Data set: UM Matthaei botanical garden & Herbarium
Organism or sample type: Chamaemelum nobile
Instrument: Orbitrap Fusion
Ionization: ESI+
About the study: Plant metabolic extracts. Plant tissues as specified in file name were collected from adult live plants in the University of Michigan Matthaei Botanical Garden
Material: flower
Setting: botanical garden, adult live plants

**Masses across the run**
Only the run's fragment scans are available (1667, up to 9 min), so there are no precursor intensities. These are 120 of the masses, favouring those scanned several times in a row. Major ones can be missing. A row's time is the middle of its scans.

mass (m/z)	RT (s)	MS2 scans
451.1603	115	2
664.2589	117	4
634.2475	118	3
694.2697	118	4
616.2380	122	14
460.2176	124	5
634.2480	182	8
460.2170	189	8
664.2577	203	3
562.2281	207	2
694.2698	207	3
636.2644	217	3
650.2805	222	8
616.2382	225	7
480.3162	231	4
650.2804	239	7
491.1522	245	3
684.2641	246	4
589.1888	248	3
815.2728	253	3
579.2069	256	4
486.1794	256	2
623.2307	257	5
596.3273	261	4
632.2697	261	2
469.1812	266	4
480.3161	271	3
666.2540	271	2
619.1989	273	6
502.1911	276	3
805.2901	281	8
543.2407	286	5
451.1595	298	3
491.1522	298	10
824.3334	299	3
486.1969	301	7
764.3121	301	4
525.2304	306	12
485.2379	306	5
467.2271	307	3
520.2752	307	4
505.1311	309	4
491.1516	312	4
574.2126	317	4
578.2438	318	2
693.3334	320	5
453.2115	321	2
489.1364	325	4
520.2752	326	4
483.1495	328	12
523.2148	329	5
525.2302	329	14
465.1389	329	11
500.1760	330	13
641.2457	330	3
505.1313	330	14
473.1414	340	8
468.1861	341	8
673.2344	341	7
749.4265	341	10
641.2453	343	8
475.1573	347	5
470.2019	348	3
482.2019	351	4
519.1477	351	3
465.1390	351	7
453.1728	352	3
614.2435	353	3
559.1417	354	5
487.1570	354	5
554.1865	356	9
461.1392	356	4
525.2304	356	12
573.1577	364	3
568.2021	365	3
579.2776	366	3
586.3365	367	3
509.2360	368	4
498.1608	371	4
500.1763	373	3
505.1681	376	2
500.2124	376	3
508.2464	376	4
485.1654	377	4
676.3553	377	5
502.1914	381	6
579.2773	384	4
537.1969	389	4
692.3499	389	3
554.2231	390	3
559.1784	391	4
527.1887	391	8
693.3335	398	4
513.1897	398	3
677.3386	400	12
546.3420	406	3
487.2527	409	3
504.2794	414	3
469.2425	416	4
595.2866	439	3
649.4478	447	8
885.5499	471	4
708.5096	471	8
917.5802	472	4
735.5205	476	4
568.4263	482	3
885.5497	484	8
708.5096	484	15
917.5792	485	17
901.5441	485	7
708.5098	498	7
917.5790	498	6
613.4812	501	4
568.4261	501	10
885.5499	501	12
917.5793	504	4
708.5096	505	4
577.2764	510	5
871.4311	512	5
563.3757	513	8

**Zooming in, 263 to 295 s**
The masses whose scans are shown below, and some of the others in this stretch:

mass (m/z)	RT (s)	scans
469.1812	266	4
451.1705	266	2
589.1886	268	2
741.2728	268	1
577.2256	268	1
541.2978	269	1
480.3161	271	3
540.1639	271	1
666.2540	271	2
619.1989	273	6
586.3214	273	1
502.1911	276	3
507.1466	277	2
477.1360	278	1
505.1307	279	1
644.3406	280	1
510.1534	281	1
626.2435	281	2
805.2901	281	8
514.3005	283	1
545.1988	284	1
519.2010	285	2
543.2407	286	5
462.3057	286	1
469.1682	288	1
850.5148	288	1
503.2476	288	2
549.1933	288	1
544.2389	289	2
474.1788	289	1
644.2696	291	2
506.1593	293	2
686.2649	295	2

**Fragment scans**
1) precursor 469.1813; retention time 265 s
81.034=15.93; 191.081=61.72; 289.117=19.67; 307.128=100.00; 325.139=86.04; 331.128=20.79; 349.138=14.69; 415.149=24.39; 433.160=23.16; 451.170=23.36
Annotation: Ion formula probably C21H29N2O10+.
Assigned peaks: 81.034 = C5H5O+ | 191.081 = C10H11N2O2+ | 289.117 = C15H17N2O4+ | 307.128 = C15H19N2O5+ | 325.139 = C15H21N2O6+ | 331.128 = C17H19N2O5+ | 349.138 = C17H21N2O6+ | 415.149 = C21H23N2O7+ (loss of 3 H2O) | 433.160 = C21H25N2O8+ (loss of 2 H2O) | 451.170 = C21H27N2O9+ (loss of H2O)

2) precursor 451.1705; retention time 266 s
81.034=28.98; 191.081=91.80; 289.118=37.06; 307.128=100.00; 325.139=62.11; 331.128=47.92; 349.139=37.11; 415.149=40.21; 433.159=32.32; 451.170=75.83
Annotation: Ion formula probably C21H27N2O9+. Another ion of the same compound would help confirm this.
Assigned peaks: 81.034 = C5H5O+ | 191.081 = C10H11N2O2+ | 289.118 = C15H17N2O4+ | 307.128 = C15H19N2O5+ | 325.139 = C15H21N2O6+ | 331.128 = C17H19N2O5+ | 349.139 = C17H21N2O6+ | 415.149 = C21H23N2O7+ (loss of 2 H2O) | 433.159 = C21H25N2O8+ (loss of H2O) | 451.170 = precursor

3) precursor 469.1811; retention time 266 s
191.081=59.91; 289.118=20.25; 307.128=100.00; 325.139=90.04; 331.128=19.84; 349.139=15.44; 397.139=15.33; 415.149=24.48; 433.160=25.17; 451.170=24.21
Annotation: Ion formula probably C21H29N2O10+.
Assigned peaks: 191.081 = C10H11N2O2+ | 289.118 = C15H17N2O4+ | 307.128 = C15H19N2O5+ | 325.139 = C15H21N2O6+ | 331.128 = C17H19N2O5+ | 349.139 = C17H21N2O6+ | 397.139 = C21H21N2O6+ | 415.149 = C21H23N2O7+ (loss of 3 H2O) | 433.160 = C21H25N2O8+ (loss of 2 H2O) | 451.170 = C21H27N2O9+ (loss of H2O)

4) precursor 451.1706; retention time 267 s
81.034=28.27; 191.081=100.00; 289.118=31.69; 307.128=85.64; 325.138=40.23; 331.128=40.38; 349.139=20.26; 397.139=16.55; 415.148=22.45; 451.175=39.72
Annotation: Ion formula probably C21H27N2O9+. Another ion of the same compound would help confirm this.
Assigned peaks: 81.034 = C5H5O+ | 191.081 = C10H11N2O2+ | 289.118 = C15H17N2O4+ | 307.128 = C15H19N2O5+ | 325.138 = C15H21N2O6+ | 331.128 = C17H19N2O5+ | 349.139 = C17H21N2O6+ | 397.139 = C21H21N2O6+ (loss of 3 H2O) | 451.175 = precursor

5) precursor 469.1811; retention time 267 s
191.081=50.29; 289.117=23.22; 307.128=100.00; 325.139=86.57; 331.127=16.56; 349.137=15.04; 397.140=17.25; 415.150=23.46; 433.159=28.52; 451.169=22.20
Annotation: Ion formula probably C21H29N2O10+.
Assigned peaks: 191.081 = C10H11N2O2+ | 289.117 = C15H17N2O4+ | 307.128 = C15H19N2O5+ | 325.139 = C15H21N2O6+ | 331.127 = C14H21NO8+• | 349.137 = C14H23NO9+• | 397.140 = C21H21N2O6+ | 415.150 = C21H23N2O7+ (loss of 3 H2O) | 433.159 = C21H25N2O8+ (loss of 2 H2O) | 451.169 = C21H27N2O9+ (loss of H2O)

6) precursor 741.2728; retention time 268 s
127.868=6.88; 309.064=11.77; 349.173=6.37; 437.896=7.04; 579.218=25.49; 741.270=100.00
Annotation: Ion formula C36H46NaO15+; adduct and structure open. Another ion of the same compound would help confirm this.

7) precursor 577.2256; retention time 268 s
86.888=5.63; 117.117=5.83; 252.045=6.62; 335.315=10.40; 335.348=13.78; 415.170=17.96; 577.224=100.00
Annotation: Ion formula probably C27H38NaO12+. A better scan would help confirm this.

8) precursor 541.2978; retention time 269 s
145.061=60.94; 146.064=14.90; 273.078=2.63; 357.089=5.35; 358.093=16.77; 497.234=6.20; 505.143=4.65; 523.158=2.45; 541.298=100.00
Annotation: Ion formula probably C26H46NaO10+. A better scan would help confirm this.

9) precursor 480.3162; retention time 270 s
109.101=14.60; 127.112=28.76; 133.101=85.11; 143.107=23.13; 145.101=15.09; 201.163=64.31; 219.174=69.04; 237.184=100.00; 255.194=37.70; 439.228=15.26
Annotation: C23H46NO9+; most likely C23H42O9 as [M+NH4]+. No structure assigned.
Assigned peaks: 109.101 = C8H13+ | 127.112 = C8H15O+ | 133.101 = C10H13+ | 143.107 = C8H15O2+ | 145.101 = C11H13+ | 201.163 = C15H21+ | 219.174 = C15H23O+ | 237.184 = C15H25O2+

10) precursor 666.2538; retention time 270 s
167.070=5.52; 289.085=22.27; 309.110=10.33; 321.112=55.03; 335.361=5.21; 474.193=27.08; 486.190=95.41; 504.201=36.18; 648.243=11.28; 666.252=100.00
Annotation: Ion formula probably C35H40NO12+.
Assigned peaks: 167.070 = C9H11O3+ | 321.112 = C20H17O4+ | 474.193 = C28H28NO6+ | 486.190 = C29H28NO6+ | 504.201 = C29H30NO7+ | 648.243 = C35H38NO11+ (loss of H2O) | 666.252 = precursor

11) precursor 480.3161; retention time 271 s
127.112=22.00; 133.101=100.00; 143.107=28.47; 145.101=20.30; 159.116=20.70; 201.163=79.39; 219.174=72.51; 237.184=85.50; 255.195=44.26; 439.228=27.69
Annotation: C23H46NO9+; most likely C23H42O9 as [M+NH4]+. No structure assigned.
Assigned peaks: 127.112 = C8H15O+ | 133.101 = C10H13+ | 143.107 = C8H15O2+ | 145.101 = C11H13+ | 159.116 = C12H15+ | 201.163 = C15H21+ | 219.174 = C15H23O+ | 237.184 = C15H25O2+ | 255.195 = C15H27O3+

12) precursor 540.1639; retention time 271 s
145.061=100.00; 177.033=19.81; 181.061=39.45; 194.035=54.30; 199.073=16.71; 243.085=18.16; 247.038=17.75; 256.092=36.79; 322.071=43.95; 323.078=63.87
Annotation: Small ions: 145.061 C5H9N2O3+.

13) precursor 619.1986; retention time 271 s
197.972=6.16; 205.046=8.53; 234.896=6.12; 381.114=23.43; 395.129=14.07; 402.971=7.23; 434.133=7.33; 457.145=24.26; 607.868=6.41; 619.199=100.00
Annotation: Ion formula C28H36NaO14+; adduct and structure open. A better scan would help confirm this.

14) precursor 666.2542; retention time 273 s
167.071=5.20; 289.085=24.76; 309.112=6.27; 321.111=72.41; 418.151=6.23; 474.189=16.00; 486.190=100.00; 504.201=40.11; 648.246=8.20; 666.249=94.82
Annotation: Tentative formulas, best first: C35H40NO12+, score 0.65. Top candidate: [M+H]+ of C35H39NO12. If C35H40NO12+: fragments: 648.246 C35H38NO11+, 504.201 C29H30NO7+, 486.190 C29H28NO6+, 418.151 C21H24NO8+, 321.111 C20H17O4+, 309.112 C19H17O4+, 289.085 C19H13O3+, 167.071 C9H11O3+. Neutral losses: C6H10O5 to 504.201, C6H12O6 to 486.190.

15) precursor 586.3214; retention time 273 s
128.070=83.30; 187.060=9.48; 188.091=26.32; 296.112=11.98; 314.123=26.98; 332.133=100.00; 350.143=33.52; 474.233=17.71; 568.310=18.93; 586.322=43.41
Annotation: Tentative formulas, best first: C29H48NO11+, score 0.90. If C29H48NO11+: assigned product ions: 568.310 C29H46NO10+, 474.233 C22H36NO10+, 350.143 C14H24NO9+, 332.133 C14H22NO8+, 314.123 C14H20NO7+, 296.112 C14H18NO6+, 188.091 C8H14NO4+, 187.060 C8H11O5+, 128.070 C6H10NO2+. Neutral losses: H2O to 568.310.

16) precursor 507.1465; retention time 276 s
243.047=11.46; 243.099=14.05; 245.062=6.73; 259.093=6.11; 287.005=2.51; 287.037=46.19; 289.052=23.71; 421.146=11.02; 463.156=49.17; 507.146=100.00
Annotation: Ion formula probably C22H28NaO12+.
Assigned peaks: 243.047 = C8H12NaO7+ | 243.099 = C13H16NaO3+ | 259.093 = C13H16NaO4+ | 287.037 = C9H12NaO9+ | 289.052 = C9H14NaO9+ | 421.146 = C19H26NaO9+ (loss of C3H2O3) | 463.156 = C21H28NaO10+ (loss of CO2) | 507.146 = precursor

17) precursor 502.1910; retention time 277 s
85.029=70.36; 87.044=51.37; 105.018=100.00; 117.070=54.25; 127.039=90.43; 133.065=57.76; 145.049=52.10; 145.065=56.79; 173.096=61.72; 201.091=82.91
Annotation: C22H32NO12+; most likely C22H28O12 as [M+NH4]+. No structure assigned.
Assigned peaks: 85.029 = C4H5O2+ | 87.044 = C4H7O2+ | 105.018 = C3H5O4+ | 117.070 = C9H9+ | 127.039 = C6H7O3+ | 133.065 = C9H9O+ | 145.049 = C6H9O4+ | 145.065 = C10H9O+ | 173.096 = C12H13O+ | 201.091 = C13H13O2+

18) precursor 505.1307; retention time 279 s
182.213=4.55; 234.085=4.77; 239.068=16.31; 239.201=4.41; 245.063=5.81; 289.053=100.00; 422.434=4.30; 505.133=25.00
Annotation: Ion formula probably C22H26NaO12+.
Assigned peaks: 239.068 = C13H12NaO3+ | 245.063 = C8H14NaO7+ | 289.053 = C9H14NaO9+ | 505.133 = precursor

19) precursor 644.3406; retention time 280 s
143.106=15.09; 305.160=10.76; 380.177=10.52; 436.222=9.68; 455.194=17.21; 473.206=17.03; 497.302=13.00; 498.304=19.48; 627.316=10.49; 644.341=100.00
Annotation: Neutral losses: NH3 to 627.316.

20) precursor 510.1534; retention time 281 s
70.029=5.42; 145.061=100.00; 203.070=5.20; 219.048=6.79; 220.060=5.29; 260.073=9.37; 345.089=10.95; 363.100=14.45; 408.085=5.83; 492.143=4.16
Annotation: Tentative formulas, best first: C23H21FN7O6+, score 0.82; C22H28N3O9S+, score 0.17. Top candidate: [M+H]+ of C23H20FN7O6. If C23H21FN7O6+: peaks explained: 492.143 C23H19FN7O5+, 203.070 C12H11O3+, 145.061 C5H9N2O3+, 70.029 C3H4NO+.

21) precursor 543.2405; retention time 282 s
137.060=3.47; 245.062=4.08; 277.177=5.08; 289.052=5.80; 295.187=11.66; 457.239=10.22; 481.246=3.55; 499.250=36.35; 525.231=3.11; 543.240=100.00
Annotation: C24H40NaO12+; most likely C24H40O12 as [M+Na]+. No structure assigned.
Assigned peaks: 137.060 = C8H9O2+ | 245.062 = C8H14NaO7+ | 277.177 = C15H26NaO3+ | 289.052 = C9H14NaO9+ | 295.187 = C15H28NaO4+ | 457.239 = C21H38NaO9+ (loss of C3H2O3) | 499.250 = C23H40NaO10+ (loss of CO2) | 525.231 = C24H38NaO11+ (loss of H2O) | 543.240 = precursor

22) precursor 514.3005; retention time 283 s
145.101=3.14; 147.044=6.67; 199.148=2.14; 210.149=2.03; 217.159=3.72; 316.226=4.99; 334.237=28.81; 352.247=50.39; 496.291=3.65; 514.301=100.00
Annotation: Ion formula probably C26H44NO9+.
Assigned peaks: 145.101 = C11H13+ | 147.044 = C9H7O2+ | 199.148 = C15H19+ | 210.149 = C12H20NO2+ | 217.159 = C15H21O+ | 316.226 = C20H30NO2+ | 334.237 = C20H32NO3+ | 352.247 = C20H34NO4+ | 496.291 = C26H42NO8+ (loss of H2O) | 514.301 = precursor

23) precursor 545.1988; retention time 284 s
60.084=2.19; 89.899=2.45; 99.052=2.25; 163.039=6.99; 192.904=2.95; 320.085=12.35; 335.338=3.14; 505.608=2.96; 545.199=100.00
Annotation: Ion formula probably C26H34NaO11+. A better scan would help confirm this.

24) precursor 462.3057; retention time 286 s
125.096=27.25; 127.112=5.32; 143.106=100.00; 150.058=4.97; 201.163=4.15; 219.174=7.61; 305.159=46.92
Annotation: C23H44NO8+; most likely C23H40O8 as [M+NH4]+. No structure assigned. A better scan would help confirm this.
Assigned peaks: 125.096 = C8H13O+ | 127.112 = C8H15O+ | 143.106 = C8H15O2+ | 201.163 = C15H21+ | 219.174 = C15H23O+ | 305.159 = C14H25O7+

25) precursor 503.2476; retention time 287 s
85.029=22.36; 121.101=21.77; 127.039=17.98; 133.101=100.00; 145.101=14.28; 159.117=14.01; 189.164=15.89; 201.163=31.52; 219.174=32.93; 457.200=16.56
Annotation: C24H39O11+; most likely C24H38O11 as [M+H]+. No structure assigned.
Assigned peaks: 85.029 = C4H5O2+ | 121.101 = C9H13+ | 127.039 = C6H7O3+ | 133.101 = C10H13+ | 145.101 = C11H13+ | 159.117 = C12H15+ | 189.164 = C14H21+ | 201.163 = C15H21+ | 219.174 = C15H23O+

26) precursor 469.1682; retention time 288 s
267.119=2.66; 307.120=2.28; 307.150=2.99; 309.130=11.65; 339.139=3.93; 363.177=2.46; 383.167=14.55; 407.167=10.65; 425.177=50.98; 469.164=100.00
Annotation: Neutral losses: CO2 to 425.177, C3H2O3 to 383.167.

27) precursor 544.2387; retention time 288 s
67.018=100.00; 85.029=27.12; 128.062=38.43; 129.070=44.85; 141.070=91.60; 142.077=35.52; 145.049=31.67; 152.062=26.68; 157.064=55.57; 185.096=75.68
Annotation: C25H38NO12+; most likely C25H34O12 as [M+NH4]+. No structure assigned.
Assigned peaks: 67.018 = C4H3O+ | 85.029 = C4H5O2+ | 128.062 = C10H8+• | 129.070 = C10H9+ | 141.070 = C11H9+ | 142.077 = C11H10+• | 145.049 = C6H9O4+ | 152.062 = C12H8+• | 157.064 = C11H9O+ | 185.096 = C13H13O+

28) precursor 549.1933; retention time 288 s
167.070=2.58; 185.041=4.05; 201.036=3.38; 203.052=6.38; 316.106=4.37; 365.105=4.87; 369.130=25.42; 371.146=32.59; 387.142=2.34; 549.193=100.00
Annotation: Elutes with scan 27, and together they fit one molecule, C25H34O12, as [M+NH4]+ there and [M+Na]+ here. The ion is then C25H34NaO12+.
Assigned peaks: 167.070 = C9H11O3+ | 185.041 = C6H10NaO5+ | 203.052 = C6H12NaO6+ | 365.105 = C12H22NaO11+ | 369.130 = C19H22NaO6+ | 371.146 = C19H24NaO6+ | 387.142 = C19H24NaO7+ | 549.193 = precursor

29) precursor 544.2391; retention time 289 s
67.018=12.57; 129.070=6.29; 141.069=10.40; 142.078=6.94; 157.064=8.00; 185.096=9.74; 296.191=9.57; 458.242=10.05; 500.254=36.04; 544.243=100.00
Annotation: Small ions: 141.069 C11H9+, 129.070 C10H9+, 67.018 C4H3O+.

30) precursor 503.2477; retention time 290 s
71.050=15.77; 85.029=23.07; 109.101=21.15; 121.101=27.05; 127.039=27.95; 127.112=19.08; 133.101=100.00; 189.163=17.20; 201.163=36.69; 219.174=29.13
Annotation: C24H39O11+; most likely C24H38O11 as [M+H]+. No structure assigned.
Assigned peaks: 71.050 = C4H7O+ | 85.029 = C4H5O2+ | 109.101 = C8H13+ | 121.101 = C9H13+ | 127.039 = C6H7O3+ | 127.112 = C8H15O+ | 133.101 = C10H13+ | 189.163 = C14H21+ | 201.163 = C15H21+ | 219.174 = C15H23O+

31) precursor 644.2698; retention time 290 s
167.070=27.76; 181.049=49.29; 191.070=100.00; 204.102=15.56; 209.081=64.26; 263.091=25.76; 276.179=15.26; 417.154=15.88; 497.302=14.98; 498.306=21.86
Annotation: C33H42NO12+; most likely C33H38O12 as [M+NH4]+. No structure assigned.
Assigned peaks: 167.070 = C9H11O3+ | 181.049 = C9H9O4+ | 191.070 = C11H11O3+ | 204.102 = C12H14NO2+ | 209.081 = C11H13O4+ | 263.091 = C14H15O5+ | 417.154 = C22H25O8+

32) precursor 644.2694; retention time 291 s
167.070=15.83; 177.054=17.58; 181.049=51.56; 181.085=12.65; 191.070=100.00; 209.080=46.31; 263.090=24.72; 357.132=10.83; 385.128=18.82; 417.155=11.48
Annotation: C33H42NO12+; most likely C33H38O12 as [M+NH4]+. No structure assigned.
Assigned peaks: 167.070 = C9H11O3+ | 177.054 = C10H9O3+ | 181.049 = C9H9O4+ | 181.085 = C10H13O3+ | 191.070 = C11H11O3+ | 209.080 = C11H13O4+ | 263.090 = C14H15O5+ | 357.132 = C20H21O6+ | 385.128 = C21H21O7+ | 417.155 = C22H25O8+

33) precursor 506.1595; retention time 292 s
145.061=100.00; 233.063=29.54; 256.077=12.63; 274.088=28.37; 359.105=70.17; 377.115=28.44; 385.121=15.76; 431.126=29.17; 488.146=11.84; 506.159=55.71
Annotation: Tentative formulas, best first: C24H21FN7O5+, score 0.83; C23H28N3O8S+, score 0.16. Top candidate: [M+H]+ of C24H20FN7O5. If C24H21FN7O5+: fragment formulas: 488.146 C24H19FN7O4+, 431.126 C22H16FN6O3+, 145.061 C5H9N2O3+. Neutral losses: C2H5NO2 to 431.126.

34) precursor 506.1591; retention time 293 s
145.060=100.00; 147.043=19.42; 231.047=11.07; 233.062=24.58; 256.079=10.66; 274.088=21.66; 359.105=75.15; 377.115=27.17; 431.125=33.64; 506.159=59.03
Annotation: Neutral losses: C5H7NO3 to 377.115. Small ions: 145.060 C5H9N2O3+.

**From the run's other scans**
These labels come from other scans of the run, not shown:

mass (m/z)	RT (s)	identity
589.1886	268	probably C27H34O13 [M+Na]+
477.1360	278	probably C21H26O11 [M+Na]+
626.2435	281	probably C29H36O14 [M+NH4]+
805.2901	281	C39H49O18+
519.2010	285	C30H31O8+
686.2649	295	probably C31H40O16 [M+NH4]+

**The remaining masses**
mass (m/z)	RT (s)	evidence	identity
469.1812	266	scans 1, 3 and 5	tentatively C21H29N2O10+
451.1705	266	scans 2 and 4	tentatively C21H27N2O9+
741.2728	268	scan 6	probably C36H46NaO15+
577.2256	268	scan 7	tentatively C27H38NaO12+
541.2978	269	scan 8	tentatively C26H46NaO10+
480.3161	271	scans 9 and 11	probably C23H42O9 [M+NH4]+
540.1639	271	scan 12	no label
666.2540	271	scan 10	tentatively C35H40NO12+
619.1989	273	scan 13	probably C28H36NaO14+
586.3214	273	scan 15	no label
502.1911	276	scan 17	probably C22H28O12 [M+NH4]+
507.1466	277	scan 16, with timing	probably [M+Na]+ of the molecule that gives 502.1911 (C22H28O12)
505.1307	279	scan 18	tentatively C22H26NaO12+
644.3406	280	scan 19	no label
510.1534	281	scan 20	no label
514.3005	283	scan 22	tentatively C26H44NO9+
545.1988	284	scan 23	tentatively C26H34NaO11+
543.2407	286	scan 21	probably C24H40O12 [M+Na]+
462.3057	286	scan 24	probably C23H40O8 [M+NH4]+
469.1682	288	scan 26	no label
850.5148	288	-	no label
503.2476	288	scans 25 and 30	probably C24H38O11 [M+H]+
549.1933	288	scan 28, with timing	probably [M+Na]+ of the molecule that gives 544.2389 (C25H34O12)
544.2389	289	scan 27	probably C25H34O12 [M+NH4]+
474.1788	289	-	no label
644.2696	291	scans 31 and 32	probably C33H38O12 [M+NH4]+
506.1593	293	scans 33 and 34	no label

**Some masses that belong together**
- At 276 s, 2 masses probably come from one molecule, C22H28O12: 502.1911 [M+NH4]+ and 507.1466 [M+Na]+.
- At 289 s, 2 masses probably come from one molecule, C25H34O12: 544.2389 [M+NH4]+ and 549.1933 [M+Na]+.